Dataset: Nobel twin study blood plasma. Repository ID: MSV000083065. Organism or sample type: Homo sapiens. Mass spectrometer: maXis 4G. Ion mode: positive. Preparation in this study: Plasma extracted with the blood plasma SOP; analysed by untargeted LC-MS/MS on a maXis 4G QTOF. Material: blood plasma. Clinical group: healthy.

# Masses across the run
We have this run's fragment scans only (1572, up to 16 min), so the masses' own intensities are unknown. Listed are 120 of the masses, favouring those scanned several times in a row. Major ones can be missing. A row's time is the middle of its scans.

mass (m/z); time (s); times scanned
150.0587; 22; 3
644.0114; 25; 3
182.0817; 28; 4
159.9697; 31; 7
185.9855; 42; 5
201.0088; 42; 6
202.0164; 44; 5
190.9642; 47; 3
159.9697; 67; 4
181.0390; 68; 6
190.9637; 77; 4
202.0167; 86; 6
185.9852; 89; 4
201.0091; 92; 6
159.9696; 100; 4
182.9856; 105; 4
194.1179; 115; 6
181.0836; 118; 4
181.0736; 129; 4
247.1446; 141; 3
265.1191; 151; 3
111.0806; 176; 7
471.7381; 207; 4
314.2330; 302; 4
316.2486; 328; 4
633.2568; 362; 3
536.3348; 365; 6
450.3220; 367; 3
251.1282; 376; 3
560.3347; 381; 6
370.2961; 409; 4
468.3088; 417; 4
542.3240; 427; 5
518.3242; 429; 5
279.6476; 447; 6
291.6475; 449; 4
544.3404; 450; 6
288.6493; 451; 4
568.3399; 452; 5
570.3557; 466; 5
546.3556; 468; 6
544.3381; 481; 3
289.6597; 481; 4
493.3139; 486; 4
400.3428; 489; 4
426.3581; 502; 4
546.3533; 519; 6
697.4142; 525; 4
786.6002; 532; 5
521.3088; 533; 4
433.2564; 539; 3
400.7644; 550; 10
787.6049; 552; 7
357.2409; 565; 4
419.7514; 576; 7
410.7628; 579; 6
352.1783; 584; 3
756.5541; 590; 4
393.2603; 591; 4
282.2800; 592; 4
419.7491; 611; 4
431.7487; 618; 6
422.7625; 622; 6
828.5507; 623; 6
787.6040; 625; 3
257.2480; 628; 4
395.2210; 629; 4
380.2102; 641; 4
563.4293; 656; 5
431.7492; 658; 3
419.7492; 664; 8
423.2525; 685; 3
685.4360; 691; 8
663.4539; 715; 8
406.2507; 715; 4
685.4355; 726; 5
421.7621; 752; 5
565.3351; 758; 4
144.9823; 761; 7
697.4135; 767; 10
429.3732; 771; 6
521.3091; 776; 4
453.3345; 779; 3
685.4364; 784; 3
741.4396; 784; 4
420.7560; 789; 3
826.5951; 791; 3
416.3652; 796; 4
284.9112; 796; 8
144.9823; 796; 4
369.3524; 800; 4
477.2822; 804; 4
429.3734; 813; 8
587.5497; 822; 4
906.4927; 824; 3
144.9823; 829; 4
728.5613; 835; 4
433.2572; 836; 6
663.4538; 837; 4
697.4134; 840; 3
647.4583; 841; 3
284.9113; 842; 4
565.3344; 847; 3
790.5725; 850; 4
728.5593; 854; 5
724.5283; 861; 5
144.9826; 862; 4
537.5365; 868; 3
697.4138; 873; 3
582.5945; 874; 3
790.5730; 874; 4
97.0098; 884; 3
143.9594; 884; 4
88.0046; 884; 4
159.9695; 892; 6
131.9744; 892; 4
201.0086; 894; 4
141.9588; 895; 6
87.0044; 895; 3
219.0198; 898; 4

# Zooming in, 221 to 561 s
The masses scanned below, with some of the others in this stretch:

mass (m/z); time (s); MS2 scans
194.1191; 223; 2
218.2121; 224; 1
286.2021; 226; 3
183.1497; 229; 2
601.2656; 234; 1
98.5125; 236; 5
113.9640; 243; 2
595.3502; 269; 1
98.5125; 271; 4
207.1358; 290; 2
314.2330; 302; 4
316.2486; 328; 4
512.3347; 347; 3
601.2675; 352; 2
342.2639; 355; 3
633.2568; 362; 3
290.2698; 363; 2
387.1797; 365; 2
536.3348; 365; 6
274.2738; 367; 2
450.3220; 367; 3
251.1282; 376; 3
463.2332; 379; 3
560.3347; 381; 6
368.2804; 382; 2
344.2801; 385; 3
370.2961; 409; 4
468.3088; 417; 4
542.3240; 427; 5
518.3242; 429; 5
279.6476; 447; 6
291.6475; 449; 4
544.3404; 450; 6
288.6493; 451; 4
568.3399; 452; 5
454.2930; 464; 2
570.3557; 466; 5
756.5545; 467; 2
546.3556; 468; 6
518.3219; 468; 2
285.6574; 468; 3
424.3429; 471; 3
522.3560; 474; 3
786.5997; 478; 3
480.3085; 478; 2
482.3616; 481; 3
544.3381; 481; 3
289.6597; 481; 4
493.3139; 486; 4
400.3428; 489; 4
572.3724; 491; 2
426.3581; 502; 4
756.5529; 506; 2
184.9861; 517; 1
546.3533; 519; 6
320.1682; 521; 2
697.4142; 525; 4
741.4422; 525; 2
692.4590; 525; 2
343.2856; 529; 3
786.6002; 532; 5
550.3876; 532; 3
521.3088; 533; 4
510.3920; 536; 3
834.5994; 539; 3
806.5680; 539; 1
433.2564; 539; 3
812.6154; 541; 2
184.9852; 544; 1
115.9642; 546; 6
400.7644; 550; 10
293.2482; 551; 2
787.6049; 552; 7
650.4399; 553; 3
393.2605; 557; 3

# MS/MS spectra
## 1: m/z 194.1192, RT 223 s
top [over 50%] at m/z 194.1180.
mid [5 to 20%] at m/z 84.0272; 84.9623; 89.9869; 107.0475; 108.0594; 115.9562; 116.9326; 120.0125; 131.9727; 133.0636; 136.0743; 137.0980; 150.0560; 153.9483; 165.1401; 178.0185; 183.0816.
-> Tentative composition C11H16NO2+. This scan alone may not settle the call.

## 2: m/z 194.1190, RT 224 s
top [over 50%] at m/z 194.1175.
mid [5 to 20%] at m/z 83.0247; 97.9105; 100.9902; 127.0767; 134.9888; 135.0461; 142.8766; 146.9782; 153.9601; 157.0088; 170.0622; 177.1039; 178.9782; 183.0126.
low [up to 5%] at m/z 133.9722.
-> Tentative composition C11H16NO2+. This scan alone may not settle the call.

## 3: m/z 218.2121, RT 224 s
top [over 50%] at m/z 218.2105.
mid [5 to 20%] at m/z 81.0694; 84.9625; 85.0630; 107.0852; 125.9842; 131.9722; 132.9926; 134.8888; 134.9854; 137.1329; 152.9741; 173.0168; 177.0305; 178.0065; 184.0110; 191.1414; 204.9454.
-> Tentative composition C12H28NO2+. This scan alone may not settle the call.

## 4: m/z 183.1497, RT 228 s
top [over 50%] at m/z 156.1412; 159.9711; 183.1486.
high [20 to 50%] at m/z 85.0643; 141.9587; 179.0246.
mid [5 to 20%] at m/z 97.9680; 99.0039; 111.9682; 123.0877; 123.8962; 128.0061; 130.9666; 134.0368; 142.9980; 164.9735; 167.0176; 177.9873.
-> The ion is C10H19N2O+. This scan alone may not settle the call. Some main peaks are unassigned, so the spectrum may be mixed.

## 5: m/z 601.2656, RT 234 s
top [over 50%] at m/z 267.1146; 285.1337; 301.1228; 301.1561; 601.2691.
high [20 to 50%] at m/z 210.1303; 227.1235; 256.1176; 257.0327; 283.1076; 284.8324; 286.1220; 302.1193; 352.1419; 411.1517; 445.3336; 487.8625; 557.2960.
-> Tentative composition C33H37N4O7+. This scan alone may not settle the call. (p = 0.77)

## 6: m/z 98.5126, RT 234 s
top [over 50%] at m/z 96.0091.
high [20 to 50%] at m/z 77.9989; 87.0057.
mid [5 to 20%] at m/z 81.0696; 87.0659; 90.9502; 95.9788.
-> Unassigned.

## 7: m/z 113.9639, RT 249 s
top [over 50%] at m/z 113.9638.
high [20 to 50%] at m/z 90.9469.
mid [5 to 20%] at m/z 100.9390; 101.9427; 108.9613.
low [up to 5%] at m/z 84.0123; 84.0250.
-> Probably not a sample metabolite as such: iron adduct ion, FeC2H4NO+. (p = 0.96)

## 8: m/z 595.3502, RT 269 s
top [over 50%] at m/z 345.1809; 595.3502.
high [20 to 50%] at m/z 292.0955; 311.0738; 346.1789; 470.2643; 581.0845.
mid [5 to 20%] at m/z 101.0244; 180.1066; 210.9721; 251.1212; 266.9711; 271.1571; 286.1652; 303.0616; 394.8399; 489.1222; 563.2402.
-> Tentative composition C33H47N4O6+. This scan alone may not settle the call.

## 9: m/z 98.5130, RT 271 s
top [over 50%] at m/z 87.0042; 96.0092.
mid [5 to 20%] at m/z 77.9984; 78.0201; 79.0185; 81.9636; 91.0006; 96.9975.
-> Not annotated.

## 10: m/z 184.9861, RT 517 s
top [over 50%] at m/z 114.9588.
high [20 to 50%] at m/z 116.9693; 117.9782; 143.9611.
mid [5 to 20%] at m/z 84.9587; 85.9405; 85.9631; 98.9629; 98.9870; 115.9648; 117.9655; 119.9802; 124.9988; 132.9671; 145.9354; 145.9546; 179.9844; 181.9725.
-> Likely inorganic or metal-containing ion. This scan alone may not settle the call. (p = 0.77)

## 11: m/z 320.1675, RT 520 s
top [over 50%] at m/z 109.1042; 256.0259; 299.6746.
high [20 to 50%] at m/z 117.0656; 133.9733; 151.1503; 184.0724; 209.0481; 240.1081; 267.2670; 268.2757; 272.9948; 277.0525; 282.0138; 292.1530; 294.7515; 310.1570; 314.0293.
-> No annotation.

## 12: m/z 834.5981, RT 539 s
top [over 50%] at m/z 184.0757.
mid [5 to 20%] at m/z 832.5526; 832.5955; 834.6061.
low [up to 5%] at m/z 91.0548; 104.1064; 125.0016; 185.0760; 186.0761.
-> Fragments: 186.0761 C8H12NO4+, 184.0757 C12H10NO+, 104.1064 C5H14NO+, 91.0548 C7H7+. Likely the lipid PC 40:6 (C48H84NO8P, [M+H]+). (p = 0.75)

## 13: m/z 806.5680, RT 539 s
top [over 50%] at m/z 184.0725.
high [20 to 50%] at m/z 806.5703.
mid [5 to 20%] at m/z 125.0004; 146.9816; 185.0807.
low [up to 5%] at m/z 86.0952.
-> Likely the lipid PC 38:6 (C46H80NO8P, [M+H]+). This scan alone may not settle the call. (p = 0.75)

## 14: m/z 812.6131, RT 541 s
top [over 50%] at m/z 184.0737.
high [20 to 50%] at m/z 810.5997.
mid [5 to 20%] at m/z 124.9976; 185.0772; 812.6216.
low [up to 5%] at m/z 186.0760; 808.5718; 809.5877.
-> Likely formula C46H86NO8P ([M+H]+, ion C46H87NO8P+). (p = 0.75) Likely class: Glycerophospholipids.

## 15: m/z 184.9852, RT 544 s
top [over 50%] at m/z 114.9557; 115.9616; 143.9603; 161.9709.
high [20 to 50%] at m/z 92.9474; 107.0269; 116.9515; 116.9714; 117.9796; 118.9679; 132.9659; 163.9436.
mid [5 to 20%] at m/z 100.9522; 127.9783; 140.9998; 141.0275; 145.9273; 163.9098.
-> Likely inorganic or metal-containing ion. This scan alone may not settle the call. (p = 0.77)

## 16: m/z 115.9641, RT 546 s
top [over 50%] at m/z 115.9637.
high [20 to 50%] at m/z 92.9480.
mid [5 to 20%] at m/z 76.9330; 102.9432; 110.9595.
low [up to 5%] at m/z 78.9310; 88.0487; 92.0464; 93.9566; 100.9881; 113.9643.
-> Likely inorganic or metal-containing ion. (p = 0.80)

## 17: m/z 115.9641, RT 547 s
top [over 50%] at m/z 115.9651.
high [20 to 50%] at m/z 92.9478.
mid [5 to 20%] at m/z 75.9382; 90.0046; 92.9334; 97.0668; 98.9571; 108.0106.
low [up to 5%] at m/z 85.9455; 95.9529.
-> Likely inorganic or metal-containing ion. This scan alone may not settle the call. (p = 0.67)

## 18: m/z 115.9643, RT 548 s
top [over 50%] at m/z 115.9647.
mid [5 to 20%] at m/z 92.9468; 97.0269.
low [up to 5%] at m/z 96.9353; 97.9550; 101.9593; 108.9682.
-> Likely inorganic or metal-containing ion. This scan alone may not settle the call. (p = 0.67)

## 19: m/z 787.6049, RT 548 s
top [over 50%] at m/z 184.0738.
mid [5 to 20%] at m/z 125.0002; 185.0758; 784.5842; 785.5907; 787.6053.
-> The ion is C44H85NO8P+. (p = 0.94) Likely class: Glycerophospholipids. What was isolated is the M+1 isotope of that ion.

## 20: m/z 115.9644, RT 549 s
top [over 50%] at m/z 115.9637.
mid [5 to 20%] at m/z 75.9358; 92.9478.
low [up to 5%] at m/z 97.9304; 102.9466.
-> Likely inorganic or metal-containing ion. This scan alone may not settle the call. (p = 0.71)

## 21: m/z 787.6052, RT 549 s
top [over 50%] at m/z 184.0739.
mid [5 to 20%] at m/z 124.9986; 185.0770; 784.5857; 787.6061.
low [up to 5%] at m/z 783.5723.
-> The ion is C44H85NO8P+. (p = 0.97) Likely class: Glycerophospholipids. What was isolated is the M+1 isotope of that ion.

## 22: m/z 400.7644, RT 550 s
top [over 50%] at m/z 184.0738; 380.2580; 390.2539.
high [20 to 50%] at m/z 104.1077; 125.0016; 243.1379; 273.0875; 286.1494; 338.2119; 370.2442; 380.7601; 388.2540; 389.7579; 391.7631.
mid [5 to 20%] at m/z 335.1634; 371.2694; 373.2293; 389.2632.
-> Precursor loses HF to 380.7601.

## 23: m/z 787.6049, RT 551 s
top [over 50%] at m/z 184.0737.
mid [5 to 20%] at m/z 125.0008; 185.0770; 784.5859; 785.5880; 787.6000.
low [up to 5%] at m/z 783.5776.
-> The ion is C44H85NO8P+. (p = 0.94) Likely class: Glycerophospholipids. What was isolated is the M+1 isotope of that ion.

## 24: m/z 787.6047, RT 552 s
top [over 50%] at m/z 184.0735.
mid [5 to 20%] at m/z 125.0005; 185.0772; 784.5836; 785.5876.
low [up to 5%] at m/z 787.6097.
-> Tentative composition C44H85NO8P+. (p = 0.88) Likely class: Glycerophospholipids. What was isolated is the M+1 isotope of that ion.

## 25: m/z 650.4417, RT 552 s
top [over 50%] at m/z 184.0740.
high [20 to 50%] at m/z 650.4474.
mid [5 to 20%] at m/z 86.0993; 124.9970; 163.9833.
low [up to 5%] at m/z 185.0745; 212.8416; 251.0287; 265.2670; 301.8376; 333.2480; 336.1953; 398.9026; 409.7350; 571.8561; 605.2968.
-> Likely the lipid PC 25:1;O (C33H64NO9P, [M+H]+). (p = 0.75)

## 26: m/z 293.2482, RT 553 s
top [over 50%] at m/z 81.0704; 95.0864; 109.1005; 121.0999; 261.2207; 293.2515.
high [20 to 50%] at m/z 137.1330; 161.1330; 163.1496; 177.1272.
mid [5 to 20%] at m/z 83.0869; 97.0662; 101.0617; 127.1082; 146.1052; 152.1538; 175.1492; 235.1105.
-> Formula candidates: C19H33O2+ 0.75. Top candidate: [M+H]+ of C19H32O2. Under C19H33O2+: assigned product ions: 261.2207 C18H29O+, 109.1005 C8H13+, 95.0864 C7H11+, 81.0704 C6H9+. Precursor loses CH4O to 261.2207.

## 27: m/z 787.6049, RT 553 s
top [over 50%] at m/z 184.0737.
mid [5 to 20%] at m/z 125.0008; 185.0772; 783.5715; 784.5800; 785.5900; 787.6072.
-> The ion is C44H85NO8P+. What was isolated is the M+1 isotope of that ion. (p = 0.94)

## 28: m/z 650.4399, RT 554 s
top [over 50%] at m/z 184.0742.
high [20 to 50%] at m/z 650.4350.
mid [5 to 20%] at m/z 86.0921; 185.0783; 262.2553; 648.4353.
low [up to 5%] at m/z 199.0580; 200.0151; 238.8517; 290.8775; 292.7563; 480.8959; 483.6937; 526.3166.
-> Fragment formulas: 526.3166 C24H49NO9P+, 184.0742 C5H15NO4P+. Likely formula C33H64NO9P ([M+H]+, ion C33H65NO9P+). (p = 0.83) Likely class: Glycerophospholipids.

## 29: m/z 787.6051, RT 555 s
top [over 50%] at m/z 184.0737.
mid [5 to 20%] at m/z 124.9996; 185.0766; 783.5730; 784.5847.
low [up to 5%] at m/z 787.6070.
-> The ion is C44H85NO8P+. (p = 0.90) Likely class: Glycerophospholipids. What was isolated is the M+1 isotope of that ion.

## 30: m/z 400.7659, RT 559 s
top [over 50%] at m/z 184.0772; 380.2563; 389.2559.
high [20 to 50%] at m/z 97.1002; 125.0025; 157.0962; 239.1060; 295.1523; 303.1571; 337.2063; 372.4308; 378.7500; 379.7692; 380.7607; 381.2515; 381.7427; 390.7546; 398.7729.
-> Precursor loses HF to 380.7607.

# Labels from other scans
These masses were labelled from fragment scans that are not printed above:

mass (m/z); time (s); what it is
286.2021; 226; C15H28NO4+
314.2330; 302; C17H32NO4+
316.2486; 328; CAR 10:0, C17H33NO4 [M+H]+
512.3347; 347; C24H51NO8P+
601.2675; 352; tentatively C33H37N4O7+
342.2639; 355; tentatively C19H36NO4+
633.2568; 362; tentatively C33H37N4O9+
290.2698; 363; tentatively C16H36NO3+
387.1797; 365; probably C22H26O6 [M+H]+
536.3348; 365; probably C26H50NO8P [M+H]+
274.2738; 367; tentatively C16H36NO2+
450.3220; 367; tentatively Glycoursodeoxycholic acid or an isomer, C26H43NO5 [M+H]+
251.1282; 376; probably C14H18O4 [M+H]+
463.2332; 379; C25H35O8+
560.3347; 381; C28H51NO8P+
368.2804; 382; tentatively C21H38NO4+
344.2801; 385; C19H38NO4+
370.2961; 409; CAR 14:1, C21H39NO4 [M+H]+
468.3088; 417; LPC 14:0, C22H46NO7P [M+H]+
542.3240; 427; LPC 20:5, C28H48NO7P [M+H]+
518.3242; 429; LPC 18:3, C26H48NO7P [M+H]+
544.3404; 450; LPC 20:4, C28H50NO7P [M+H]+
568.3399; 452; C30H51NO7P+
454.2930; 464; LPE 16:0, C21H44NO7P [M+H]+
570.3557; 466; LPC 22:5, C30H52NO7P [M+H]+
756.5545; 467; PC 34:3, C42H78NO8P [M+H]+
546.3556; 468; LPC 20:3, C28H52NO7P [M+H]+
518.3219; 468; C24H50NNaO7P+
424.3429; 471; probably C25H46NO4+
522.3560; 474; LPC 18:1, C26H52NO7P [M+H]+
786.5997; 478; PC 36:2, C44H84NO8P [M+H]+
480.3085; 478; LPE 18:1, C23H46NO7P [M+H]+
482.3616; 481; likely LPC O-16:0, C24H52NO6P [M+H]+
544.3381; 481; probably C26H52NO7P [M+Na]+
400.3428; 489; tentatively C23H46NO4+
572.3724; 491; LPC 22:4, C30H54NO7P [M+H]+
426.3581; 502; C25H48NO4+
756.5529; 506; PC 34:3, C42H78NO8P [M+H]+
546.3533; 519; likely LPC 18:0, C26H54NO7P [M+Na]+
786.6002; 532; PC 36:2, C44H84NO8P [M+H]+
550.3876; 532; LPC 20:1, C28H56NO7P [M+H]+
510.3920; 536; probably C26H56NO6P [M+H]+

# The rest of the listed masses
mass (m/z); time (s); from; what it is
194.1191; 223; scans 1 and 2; tentatively C11H16NO2+
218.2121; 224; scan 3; tentatively C12H28NO2+
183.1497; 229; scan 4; probably C10H19N2O+ (the spectrum may be mixed)
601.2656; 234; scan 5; tentatively C33H37N4O7+
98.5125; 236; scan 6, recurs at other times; unknown (perhaps background, or a peak's tail)
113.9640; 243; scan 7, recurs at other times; probably an iron adduct ion (perhaps background, or a peak's tail)
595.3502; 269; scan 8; tentatively C33H47N4O6+
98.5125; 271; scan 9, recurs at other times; unknown (perhaps background, or a peak's tail)
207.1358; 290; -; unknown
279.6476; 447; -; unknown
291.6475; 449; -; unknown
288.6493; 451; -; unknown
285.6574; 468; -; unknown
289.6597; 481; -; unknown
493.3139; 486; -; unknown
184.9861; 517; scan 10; probably an inorganic or metal-containing ion
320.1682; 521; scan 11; unknown
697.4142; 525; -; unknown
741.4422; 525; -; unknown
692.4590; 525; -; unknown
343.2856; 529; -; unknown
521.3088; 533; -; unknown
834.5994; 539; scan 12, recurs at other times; likely PC 40:6, C48H84NO8P [M+H]+ (perhaps background, or a peak's tail)
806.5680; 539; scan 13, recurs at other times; likely PC 38:6, C46H80NO8P [M+H]+ (perhaps background, or a peak's tail)
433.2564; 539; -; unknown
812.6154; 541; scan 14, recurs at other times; probably C46H86NO8P [M+H]+ (perhaps background, or a peak's tail)
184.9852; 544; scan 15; probably an inorganic or metal-containing ion
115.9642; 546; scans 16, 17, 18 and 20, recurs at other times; probably an inorganic or metal-containing ion (perhaps background, or a peak's tail)
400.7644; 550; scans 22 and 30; unknown
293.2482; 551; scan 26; unknown
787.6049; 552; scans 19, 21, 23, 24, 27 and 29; perhaps an isotope peak of C44H85NO8P+
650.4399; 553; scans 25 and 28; likely PC 25:1;O, C33H64NO9P [M+H]+
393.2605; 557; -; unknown